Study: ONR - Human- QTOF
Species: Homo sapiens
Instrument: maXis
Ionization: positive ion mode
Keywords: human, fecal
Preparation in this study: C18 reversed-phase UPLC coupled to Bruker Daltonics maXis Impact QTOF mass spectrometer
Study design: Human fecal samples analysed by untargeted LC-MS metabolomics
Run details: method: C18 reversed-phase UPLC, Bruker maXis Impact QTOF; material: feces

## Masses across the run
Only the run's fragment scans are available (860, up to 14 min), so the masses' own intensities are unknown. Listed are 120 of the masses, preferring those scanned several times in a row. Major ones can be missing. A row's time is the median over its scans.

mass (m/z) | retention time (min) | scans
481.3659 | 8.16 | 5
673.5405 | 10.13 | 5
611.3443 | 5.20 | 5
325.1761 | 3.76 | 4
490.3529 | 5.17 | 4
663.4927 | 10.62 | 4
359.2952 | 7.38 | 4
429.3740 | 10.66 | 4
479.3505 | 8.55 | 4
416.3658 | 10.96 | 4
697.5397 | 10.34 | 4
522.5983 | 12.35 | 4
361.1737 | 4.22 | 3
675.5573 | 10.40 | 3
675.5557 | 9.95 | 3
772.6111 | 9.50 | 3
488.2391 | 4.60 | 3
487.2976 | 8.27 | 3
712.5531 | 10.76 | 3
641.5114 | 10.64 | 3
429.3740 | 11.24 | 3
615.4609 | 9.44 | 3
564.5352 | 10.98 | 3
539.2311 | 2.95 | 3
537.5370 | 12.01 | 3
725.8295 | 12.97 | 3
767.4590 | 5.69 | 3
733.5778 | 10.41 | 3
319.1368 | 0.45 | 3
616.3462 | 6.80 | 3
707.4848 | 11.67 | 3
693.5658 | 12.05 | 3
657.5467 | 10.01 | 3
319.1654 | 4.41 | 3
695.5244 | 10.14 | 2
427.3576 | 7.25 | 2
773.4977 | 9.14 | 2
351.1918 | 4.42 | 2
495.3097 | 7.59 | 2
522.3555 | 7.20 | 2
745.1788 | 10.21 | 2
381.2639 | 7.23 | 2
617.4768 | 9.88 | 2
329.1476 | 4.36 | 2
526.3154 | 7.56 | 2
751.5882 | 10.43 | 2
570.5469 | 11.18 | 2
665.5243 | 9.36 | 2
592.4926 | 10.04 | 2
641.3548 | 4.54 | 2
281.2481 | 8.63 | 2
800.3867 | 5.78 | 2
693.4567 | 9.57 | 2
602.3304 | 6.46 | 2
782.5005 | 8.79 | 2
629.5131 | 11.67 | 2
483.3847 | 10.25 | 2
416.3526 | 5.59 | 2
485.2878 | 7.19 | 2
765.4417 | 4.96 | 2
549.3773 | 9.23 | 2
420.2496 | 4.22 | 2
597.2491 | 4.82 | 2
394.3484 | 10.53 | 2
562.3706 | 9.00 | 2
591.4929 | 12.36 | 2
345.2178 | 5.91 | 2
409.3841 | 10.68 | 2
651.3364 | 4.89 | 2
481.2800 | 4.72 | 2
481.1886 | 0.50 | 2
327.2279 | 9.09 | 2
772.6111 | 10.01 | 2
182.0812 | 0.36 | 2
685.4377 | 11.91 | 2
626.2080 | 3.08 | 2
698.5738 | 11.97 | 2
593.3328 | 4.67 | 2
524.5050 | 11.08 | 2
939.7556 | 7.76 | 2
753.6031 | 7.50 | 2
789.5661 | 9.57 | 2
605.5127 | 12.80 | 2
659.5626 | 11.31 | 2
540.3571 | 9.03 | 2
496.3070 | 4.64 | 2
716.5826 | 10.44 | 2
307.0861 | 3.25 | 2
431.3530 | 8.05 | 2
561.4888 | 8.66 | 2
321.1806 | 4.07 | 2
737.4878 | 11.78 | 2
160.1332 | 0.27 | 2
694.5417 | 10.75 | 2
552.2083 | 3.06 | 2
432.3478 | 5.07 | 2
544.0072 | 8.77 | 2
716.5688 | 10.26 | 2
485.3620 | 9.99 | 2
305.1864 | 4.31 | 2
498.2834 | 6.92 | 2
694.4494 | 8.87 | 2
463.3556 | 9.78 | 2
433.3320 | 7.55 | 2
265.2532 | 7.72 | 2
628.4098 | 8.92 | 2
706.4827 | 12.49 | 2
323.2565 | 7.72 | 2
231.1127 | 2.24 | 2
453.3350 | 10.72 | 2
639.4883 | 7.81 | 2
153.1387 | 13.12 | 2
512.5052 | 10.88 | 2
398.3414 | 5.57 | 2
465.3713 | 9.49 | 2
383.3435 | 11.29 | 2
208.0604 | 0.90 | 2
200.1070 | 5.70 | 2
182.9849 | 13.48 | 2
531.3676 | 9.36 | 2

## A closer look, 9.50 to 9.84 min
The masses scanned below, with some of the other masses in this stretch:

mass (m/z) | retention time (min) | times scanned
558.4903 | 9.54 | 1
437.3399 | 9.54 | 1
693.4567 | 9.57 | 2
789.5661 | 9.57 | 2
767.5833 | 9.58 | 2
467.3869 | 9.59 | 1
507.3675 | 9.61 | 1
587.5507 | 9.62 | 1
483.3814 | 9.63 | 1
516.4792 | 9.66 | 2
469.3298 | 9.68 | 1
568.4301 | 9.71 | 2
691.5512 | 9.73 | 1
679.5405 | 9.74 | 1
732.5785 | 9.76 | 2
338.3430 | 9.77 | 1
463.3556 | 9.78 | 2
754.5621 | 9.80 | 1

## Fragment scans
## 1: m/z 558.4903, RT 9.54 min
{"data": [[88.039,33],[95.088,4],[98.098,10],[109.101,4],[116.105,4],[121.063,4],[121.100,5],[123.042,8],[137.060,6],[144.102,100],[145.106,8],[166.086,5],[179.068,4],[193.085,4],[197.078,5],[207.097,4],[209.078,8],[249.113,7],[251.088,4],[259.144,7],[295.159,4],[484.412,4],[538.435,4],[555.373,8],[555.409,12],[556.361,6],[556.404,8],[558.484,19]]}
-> Ion formula C36H64NO3+; adduct and structure open. (p = 0.92).
Peak formulas, by exact mass:
558.484 = C36H64NO3+ precursor
166.086 = C9H12NO2+
144.102 = C7H14NO2+
137.060 = C8H9O2+
109.101 = C8H13+
88.039 = C3H6NO2+

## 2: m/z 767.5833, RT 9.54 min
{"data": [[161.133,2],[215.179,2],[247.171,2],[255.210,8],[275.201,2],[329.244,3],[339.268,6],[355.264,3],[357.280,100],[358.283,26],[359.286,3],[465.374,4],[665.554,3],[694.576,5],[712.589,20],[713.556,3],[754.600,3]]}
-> Ion C48H79O7+, likely [M+H]+ of C48H78O7; structure open. (p = 0.87). Likely class: Steroids and steroid derivatives.
Peak formulas, by exact mass:
465.374 = C32H49O2+
357.280 = C24H37O2+
339.268 = C24H35O+
255.210 = C19H27+
Possible structures for C48H78O7 [M+H]+ (probability):
CC(CCC(=O)OC1CCC2(C)C(C1)CC(O)C1C2CCC2(C)C(C(C)CCC(=O)O)CCC12)C1CCC2C3C(O)CC4CC(O)CCC4(C)C3CCC12C, p=0.12
CC(CCC(=O)OC1CCC2(C)C(CCC3C2CC(O)C2(C)C(C(C)CCC(=O)O)CCC32)C1)C1CCC2C3CCC4CC(O)CCC4(C)C3CC(O)C12C, p=0.08
CC(CCC(=O)O)C1CCC2C3C(O)CC4CC(OC(=O)CCC(C)C5CCC6C7CCC8CC(O)CCC8(C)C7CC(O)C56C)CCC4(C)C3CCC12C, p=0.03
CC(CCC(=O)OC1CCC2(C)C(C1)CC(O)C1C2CCC2(C)C(C(C)CCC(=O)O)CCC12)C1CCC2C3CC(O)C4CC(O)CCC4(C)C3CCC12C, p=0.03
CC(CCC(=O)OC1CC2CC(O)CCC2(C)C2CCC3(C)C(C(C)CCC(=O)O)CCC3C12)C1CCC2C3C(O)CC4CC(O)CCC4(C)C3CCC12C, p=0.03
something else, p=0.71

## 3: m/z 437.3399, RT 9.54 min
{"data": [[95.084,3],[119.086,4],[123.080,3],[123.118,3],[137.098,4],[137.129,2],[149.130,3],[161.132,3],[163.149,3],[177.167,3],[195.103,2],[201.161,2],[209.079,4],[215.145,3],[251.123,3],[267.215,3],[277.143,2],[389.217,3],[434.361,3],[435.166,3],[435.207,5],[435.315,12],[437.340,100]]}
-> Fragments with one fitting formula: 161.132 C12H17+, 123.118 C9H15+, 119.086 C9H11+. No formula scored well. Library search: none.

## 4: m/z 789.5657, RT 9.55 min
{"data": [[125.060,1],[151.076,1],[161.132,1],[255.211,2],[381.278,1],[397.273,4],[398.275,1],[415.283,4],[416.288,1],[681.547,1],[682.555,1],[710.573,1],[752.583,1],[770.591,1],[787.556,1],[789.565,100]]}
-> Appears at about the same time as scan 2, and the two masses fit one molecule, C48H78O7, as [M+H]+ there and [M+Na]+ here. Likely CC(CCC(=O)O)C1CCC2C3C(O)CC4CC(OC(=O)CCC(C)C5CCC6C7CCC8CC(O)CCC8(C)C7CC(O)C56C)CCC4(C)C3CCC12C or a close isomer (C48H78O7, [M+Na]+). (p = 0.78). Likely class: Steroids and steroid derivatives.
Peak formulas, by exact mass:
789.565 = C48H78NaO7+ precursor
682.555 = C44H74O5+•
255.211 = C19H27+
161.132 = C12H17+
151.076 = C9H11O2+
125.060 = C7H9O2+
Possible structures for C48H78O7 [M+Na]+ (probability):
CC(CCC(=O)O)C1CCC2C3C(O)CC4CC(OC(=O)CCC(C)C5CCC6C7CCC8CC(O)CCC8(C)C7CC(O)C56C)CCC4(C)C3CCC12C, p=0.17
CC(CCC(=O)OC1CCC2(C)C(CCC3C2CC(O)C2(C)C(C(C)CCC(=O)O)CCC32)C1)C1CCC2C3CCC4CC(O)CCC4(C)C3CC(O)C12C, p=0.10
CC(CCC(=O)OC1CCC2(C)C(C1)CC(O)C1C2CCC2(C)C(C(C)CCC(=O)O)CCC12)C1CCC2C3C(O)CC4CC(O)CCC4(C)C3CCC12C, p=0.07
CC(CCC(=O)OC1CC2CC(O)CCC2(C)C2CCC3(C)C(C(C)CCC(=O)O)CCC3C12)C1CCC2C3C(O)CC4CC(O)CCC4(C)C3CCC12C, p=0.04
CC(CCC(=O)OC1CCC2(C)C(CCC3C2CC(O)C2(C)C(C(C)CCC(=O)O)CCC32)C1)C1CCC2C3C(O)CC4CC(O)CCC4(C)C3CCC12C, p=0.03
something else, p=0.59

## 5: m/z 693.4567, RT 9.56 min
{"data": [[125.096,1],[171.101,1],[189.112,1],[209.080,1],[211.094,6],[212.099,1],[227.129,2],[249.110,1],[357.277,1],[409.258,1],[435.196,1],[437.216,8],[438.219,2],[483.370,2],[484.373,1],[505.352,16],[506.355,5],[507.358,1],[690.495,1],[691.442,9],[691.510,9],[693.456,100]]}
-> Best ion formula, uncertain: C37H66NaO10+.
Peak formulas, by exact mass:
693.456 = C37H66NaO10+ precursor
483.370 = C28H51O6+
437.216 = C21H34NaO8+
249.110 = C12H18NaO4+
227.129 = C12H19O4+
211.094 = C9H16NaO4+
209.080 = C9H14NaO4+
189.112 = C9H17O4+
171.101 = C9H15O3+

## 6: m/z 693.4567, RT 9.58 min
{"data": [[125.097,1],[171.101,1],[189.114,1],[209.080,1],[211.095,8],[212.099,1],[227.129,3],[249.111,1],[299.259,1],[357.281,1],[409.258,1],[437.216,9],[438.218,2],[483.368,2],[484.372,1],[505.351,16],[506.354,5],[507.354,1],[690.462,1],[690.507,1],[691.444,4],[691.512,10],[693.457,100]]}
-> Best ion formula, uncertain: C37H66NaO10+.
Peak formulas, by exact mass:
693.457 = C37H66NaO10+ precursor
437.216 = C21H34NaO8+
249.111 = C12H18NaO4+
227.129 = C12H19O4+
211.095 = C9H16NaO4+
209.080 = C11H13O4+
125.097 = C8H13O+

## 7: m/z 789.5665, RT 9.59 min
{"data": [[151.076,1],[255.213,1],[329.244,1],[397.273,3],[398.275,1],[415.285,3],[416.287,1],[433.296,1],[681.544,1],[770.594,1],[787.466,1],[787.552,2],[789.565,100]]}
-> Comes out with scan 2, and together they fit one molecule, C48H78O7, as [M+H]+ there and [M+Na]+ here. Likely CC(CCC(=O)O)C1CCC2C3C(O)CC4CC(OC(=O)CCC(C)C5CCC6C7CCC8CC(O)CCC8(C)C7CC(O)C56C)CCC4(C)C3CCC12C or a close isomer (C48H78O7, [M+Na]+). (p = 0.79). Likely class: Steroids and steroid derivatives.
Peak formulas, by exact mass:
789.565 = C48H78NaO7+ precursor
433.296 = C26H41O5+
415.285 = C26H39O4+
329.244 = C20H34NaO2+
151.076 = C9H11O2+
Possible structures for C48H78O7 [M+Na]+ (probability):
CC(CCC(=O)O)C1CCC2C3C(O)CC4CC(OC(=O)CCC(C)C5CCC6C7CCC8CC(O)CCC8(C)C7CC(O)C56C)CCC4(C)C3CCC12C, p=0.17
CC(CCC(=O)OC1CCC2(C)C(CCC3C2CC(O)C2(C)C(C(C)CCC(=O)O)CCC32)C1)C1CCC2C3CCC4CC(O)CCC4(C)C3CC(O)C12C, p=0.10
CC(CCC(=O)OC1CCC2(C)C(C1)CC(O)C1C2CCC2(C)C(C(C)CCC(=O)O)CCC12)C1CCC2C3C(O)CC4CC(O)CCC4(C)C3CCC12C, p=0.07
CC(CCC(=O)OC1CC2CC(O)CCC2(C)C2CCC3(C)C(C(C)CCC(=O)O)CCC3C12)C1CCC2C3C(O)CC4CC(O)CCC4(C)C3CCC12C, p=0.04
CC(CCC(=O)OC1CCC2(C)C(CCC3C2CC(O)C2(C)C(C(C)CCC(=O)O)CCC32)C1)C1CCC2C3C(O)CC4CC(O)CCC4(C)C3CCC12C, p=0.03
something else, p=0.59

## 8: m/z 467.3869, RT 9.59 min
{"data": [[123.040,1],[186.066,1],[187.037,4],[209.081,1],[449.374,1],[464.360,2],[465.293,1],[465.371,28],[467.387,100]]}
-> Ion C30H52NaO2+, likely [M+Na]+ of C30H52O2; structure open.

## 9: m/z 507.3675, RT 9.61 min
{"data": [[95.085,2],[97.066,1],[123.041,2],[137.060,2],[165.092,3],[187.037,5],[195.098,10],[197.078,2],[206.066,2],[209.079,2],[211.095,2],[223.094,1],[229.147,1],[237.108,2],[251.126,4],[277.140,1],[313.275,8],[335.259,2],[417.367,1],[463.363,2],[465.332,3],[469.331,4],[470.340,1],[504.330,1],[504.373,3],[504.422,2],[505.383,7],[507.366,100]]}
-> Fragments with one fitting formula: 137.060 C8H9O2+, 95.085 C7H11+. No formula scored well. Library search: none.

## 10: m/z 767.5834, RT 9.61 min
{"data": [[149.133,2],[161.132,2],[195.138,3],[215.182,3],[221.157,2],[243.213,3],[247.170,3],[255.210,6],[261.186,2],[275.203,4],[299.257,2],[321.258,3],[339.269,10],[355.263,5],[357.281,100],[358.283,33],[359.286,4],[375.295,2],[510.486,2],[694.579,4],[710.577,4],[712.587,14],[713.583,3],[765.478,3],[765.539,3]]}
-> Appears at about the same time as scan 4, and together they fit one molecule, C48H78O7, as [M+Na]+ there and [M+H]+ here. That would make the ion C48H79O7+.

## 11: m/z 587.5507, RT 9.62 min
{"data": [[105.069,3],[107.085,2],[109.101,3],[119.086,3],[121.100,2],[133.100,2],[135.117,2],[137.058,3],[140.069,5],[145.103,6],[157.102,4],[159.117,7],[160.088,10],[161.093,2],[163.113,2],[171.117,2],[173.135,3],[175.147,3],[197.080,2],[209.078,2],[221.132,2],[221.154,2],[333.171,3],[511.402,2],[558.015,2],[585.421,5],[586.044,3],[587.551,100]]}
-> Fragments with one fitting formula: 171.117 C13H15+, 159.117 C12H15+, 135.117 C10H15+, 119.086 C9H11+, 109.101 C8H13+, 107.085 C8H11+. No formula scored well. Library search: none.

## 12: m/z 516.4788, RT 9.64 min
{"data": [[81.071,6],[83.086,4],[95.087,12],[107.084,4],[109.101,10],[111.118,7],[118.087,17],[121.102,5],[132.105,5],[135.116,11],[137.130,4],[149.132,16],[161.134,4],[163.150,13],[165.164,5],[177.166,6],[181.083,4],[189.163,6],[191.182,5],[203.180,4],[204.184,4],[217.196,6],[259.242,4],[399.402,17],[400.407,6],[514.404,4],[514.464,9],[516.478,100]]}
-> Ion formula C34H62NO2+; adduct and structure open.

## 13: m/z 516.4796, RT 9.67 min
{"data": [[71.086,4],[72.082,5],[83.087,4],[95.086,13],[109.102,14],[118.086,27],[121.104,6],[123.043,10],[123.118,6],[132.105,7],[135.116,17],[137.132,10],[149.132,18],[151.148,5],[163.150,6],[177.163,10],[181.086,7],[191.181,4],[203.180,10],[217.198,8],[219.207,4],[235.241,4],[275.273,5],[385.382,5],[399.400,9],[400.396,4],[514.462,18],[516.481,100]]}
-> Ion formula C34H62NO2+; adduct and structure open. (p = 0.96).
Peak formulas, by exact mass:
516.481 = C34H62NO2+ precursor
400.396 = C28H50N+ loss of C6H12O2
399.400 = C29H51+ loss of C5H11NO2
385.382 = C28H49+ loss of C6H13NO2
275.273 = C20H35+
203.180 = C15H23+
151.148 = C11H19+
149.132 = C11H17+
135.116 = C10H15+
123.118 = C9H15+
118.086 = C5H12NO2+
109.102 = C8H13+
95.086 = C7H11+
71.086 = C5H11+

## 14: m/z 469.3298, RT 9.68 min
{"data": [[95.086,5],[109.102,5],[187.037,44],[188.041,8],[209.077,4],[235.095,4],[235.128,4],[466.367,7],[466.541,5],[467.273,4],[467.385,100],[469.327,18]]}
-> Fragments with one fitting formula: 109.102 C8H13+, 95.086 C7H11+. No formula scored well. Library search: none.

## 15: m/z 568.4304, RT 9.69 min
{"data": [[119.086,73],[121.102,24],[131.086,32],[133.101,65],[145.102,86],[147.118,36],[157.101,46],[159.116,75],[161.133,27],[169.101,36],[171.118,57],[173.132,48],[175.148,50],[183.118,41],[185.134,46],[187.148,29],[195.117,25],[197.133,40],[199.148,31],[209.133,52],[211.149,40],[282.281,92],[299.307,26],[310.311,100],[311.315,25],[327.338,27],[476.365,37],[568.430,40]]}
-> Fragments with one fitting formula: 173.132 C13H17+, 171.118 C13H15+, 169.101 C13H13+, 161.133 C12H17+, 157.101 C12H13+, 147.118 C11H15+, 145.102 C11H13+, 133.101 C10H13+, 131.086 C10H11+, 121.102 C9H13+, 119.086 C9H11+. No formula scored well. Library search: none.

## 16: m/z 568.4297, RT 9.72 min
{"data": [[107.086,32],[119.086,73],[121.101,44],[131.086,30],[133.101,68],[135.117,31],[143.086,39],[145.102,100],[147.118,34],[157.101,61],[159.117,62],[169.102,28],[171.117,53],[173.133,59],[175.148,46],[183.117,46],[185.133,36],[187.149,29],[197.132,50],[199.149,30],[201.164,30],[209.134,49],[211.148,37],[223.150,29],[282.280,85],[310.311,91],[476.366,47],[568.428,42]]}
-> Fragments with one fitting formula: 173.133 C13H17+, 171.117 C13H15+, 169.102 C13H13+, 159.117 C12H15+, 157.101 C12H13+, 145.102 C11H13+, 143.086 C11H11+, 135.117 C10H15+, 133.101 C10H13+, 131.086 C10H11+, 121.101 C9H13+, 119.086 C9H11+, 107.086 C8H11+. No formula scored well. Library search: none.

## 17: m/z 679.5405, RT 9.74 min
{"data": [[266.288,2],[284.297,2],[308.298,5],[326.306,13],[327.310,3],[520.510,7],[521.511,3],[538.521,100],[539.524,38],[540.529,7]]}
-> Tentatively the lipid PE-Cer 34:0;O3 (C36H75N2O7P, [M+H]+). (p = 0.63).
Peak formulas, by exact mass:
538.521 = C34H68NO3+ loss of C2H8NO4P
520.510 = C34H66NO2+
326.306 = C20H40NO2+

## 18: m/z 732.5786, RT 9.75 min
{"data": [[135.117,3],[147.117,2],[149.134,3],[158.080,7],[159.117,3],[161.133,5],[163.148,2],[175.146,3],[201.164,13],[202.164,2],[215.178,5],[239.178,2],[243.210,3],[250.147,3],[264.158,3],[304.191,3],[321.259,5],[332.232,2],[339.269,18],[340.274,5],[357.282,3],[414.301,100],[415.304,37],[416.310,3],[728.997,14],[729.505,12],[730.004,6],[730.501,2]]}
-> Ion C44H78NO7+, likely [M+H]+ of C44H77NO7; structure open. This scan alone may not settle the call. (p = 0.81).
Peak formulas, by exact mass:
414.301 = C26H40NO3+
339.269 = C24H35O+
321.259 = C24H33+
201.164 = C15H21+
161.133 = C12H17+
158.080 = C7H12NO3+
Possible structures for C44H77NO7 [M+H]+ (probability):
CCCCCCC(O)CCCCCCCCCCC(=O)OC1CCC2(C)C(CCC3C2CC(O)C2(C)C(C(C)CCC(=O)NCC(=O)O)CCC32)C1 (in silico), p=0.13
something else, p=0.87

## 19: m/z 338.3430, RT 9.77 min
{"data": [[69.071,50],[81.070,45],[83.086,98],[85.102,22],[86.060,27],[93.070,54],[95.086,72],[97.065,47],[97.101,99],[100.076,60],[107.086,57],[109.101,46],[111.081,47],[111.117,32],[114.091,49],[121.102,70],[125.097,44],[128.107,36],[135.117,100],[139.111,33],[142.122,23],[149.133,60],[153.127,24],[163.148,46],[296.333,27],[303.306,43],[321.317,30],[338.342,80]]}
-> Ion C22H44NO+, likely [M+H]+ of C22H43NO; structure open. (p = 0.97). Likely class: Fatty Acyls.
Peak formulas, by exact mass:
338.342 = C22H44NO+ precursor
321.317 = C22H41O+ loss of NH3
303.306 = C22H39+ loss of H2O + NH3
296.333 = C20H42N+ loss of C2H2O
163.148 = C12H19+
153.127 = C10H17O+ loss of C12H27N
149.133 = C11H17+
142.122 = C8H16NO+ loss of C14H28
139.111 = C9H15O+ loss of C13H29N
135.117 = C10H15+
128.107 = C7H14NO+
125.097 = C8H13O+
121.102 = C9H13+
114.091 = C6H12NO+
111.117 = C8H15+
111.081 = C7H11O+
109.101 = C8H13+
107.086 = C8H11+
100.076 = C5H10NO+
97.101 = C7H13+
97.065 = C6H9O+
95.086 = C7H11+
93.070 = C7H9+
86.060 = C4H8NO+
85.102 = C6H13+
83.086 = C6H11+
81.070 = C6H9+
69.071 = C5H9+

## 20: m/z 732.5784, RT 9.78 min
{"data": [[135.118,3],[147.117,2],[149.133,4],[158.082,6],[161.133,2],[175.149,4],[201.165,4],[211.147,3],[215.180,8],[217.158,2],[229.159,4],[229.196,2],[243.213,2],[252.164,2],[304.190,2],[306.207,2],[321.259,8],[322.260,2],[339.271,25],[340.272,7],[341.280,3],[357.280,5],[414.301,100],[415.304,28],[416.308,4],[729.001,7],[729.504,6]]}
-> Ion C44H78NO7+, likely [M+H]+ of C44H77NO7; structure open. (p = 0.86).
Peak formulas, by exact mass:
414.301 = C26H40NO3+
357.280 = C24H37O2+
321.259 = C24H33+
215.180 = C16H23+
201.165 = C15H21+
158.082 = C7H12NO3+
Possible structures for C44H77NO7 [M+H]+ (probability):
CCCCCCC(O)CCCCCCCCCCC(=O)OC1CCC2(C)C(CCC3C2CC(O)C2(C)C(C(C)CCC(=O)NCC(=O)O)CCC32)C1 (in silico), p=0.16
something else, p=0.84

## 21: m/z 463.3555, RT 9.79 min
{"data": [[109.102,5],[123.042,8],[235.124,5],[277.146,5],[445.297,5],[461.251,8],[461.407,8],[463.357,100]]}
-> Best ion formula, uncertain: C30H48NaO2+. Another ion of the same compound would help confirm this.

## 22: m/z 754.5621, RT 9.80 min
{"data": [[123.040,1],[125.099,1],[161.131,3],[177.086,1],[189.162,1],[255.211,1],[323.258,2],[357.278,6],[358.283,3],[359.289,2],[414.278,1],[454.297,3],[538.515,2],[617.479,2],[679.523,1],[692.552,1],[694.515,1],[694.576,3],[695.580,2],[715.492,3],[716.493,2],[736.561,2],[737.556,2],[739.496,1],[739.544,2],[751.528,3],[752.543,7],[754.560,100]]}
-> Elutes with scan 18, and together they fit one molecule, C44H77NO7, as [M+H]+ there and [M+Na]+ here. That would make the ion C44H77NNaO7+.

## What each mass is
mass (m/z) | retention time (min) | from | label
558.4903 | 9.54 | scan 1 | C36H64NO3+
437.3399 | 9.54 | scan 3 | unassigned
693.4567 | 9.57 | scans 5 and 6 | tentatively C37H66NaO10+
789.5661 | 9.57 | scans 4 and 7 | likely CC(CCC(=O)O)C1CCC2C3C(O)CC4CC(OC(=O)CCC(C)C5CCC6C7CCC8CC(O)CCC8(C)C7CC(O)C56C)CCC4(C)C3CCC12C or an isomer, C48H78O7 [M+Na]+
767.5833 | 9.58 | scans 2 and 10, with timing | probably [M+H]+ of the molecule that gives 789.5661 (C48H78O7)
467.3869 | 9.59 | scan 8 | probably C30H52O2 [M+Na]+
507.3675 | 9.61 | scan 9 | unassigned
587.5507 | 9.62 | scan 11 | unassigned
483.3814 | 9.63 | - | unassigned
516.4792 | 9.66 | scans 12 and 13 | probably C34H62NO2+
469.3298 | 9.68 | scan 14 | unassigned
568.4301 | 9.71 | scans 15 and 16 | unassigned
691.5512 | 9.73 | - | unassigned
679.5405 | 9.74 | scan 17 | tentatively PE-Cer 34:0;O3, C36H75N2O7P [M+H]+
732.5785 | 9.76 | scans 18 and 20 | probably C44H77NO7 [M+H]+
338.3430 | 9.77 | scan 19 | probably C22H43NO [M+H]+
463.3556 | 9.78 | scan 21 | tentatively C30H48NaO2+
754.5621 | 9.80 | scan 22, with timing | probably [M+Na]+ of the molecule that gives 732.5785 (C44H77NO7)

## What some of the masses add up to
- At 9.57 min, 2 masses probably come from one molecule, likely CC(CCC(=O)O)C1CCC2C3C(O)CC4CC(OC(=O)CCC(C)C5CCC6C7CCC8CC(O)CCC8(C)C7CC(O)C56C)CCC4(C)C3CCC12C or an isomer (C48H78O7): 789.5661 [M+Na]+ and 767.5833 [M+H]+.
- At 9.76 min, 2 masses probably come from one molecule, C44H77NO7: 732.5785 [M+H]+ and 754.5621 [M+Na]+.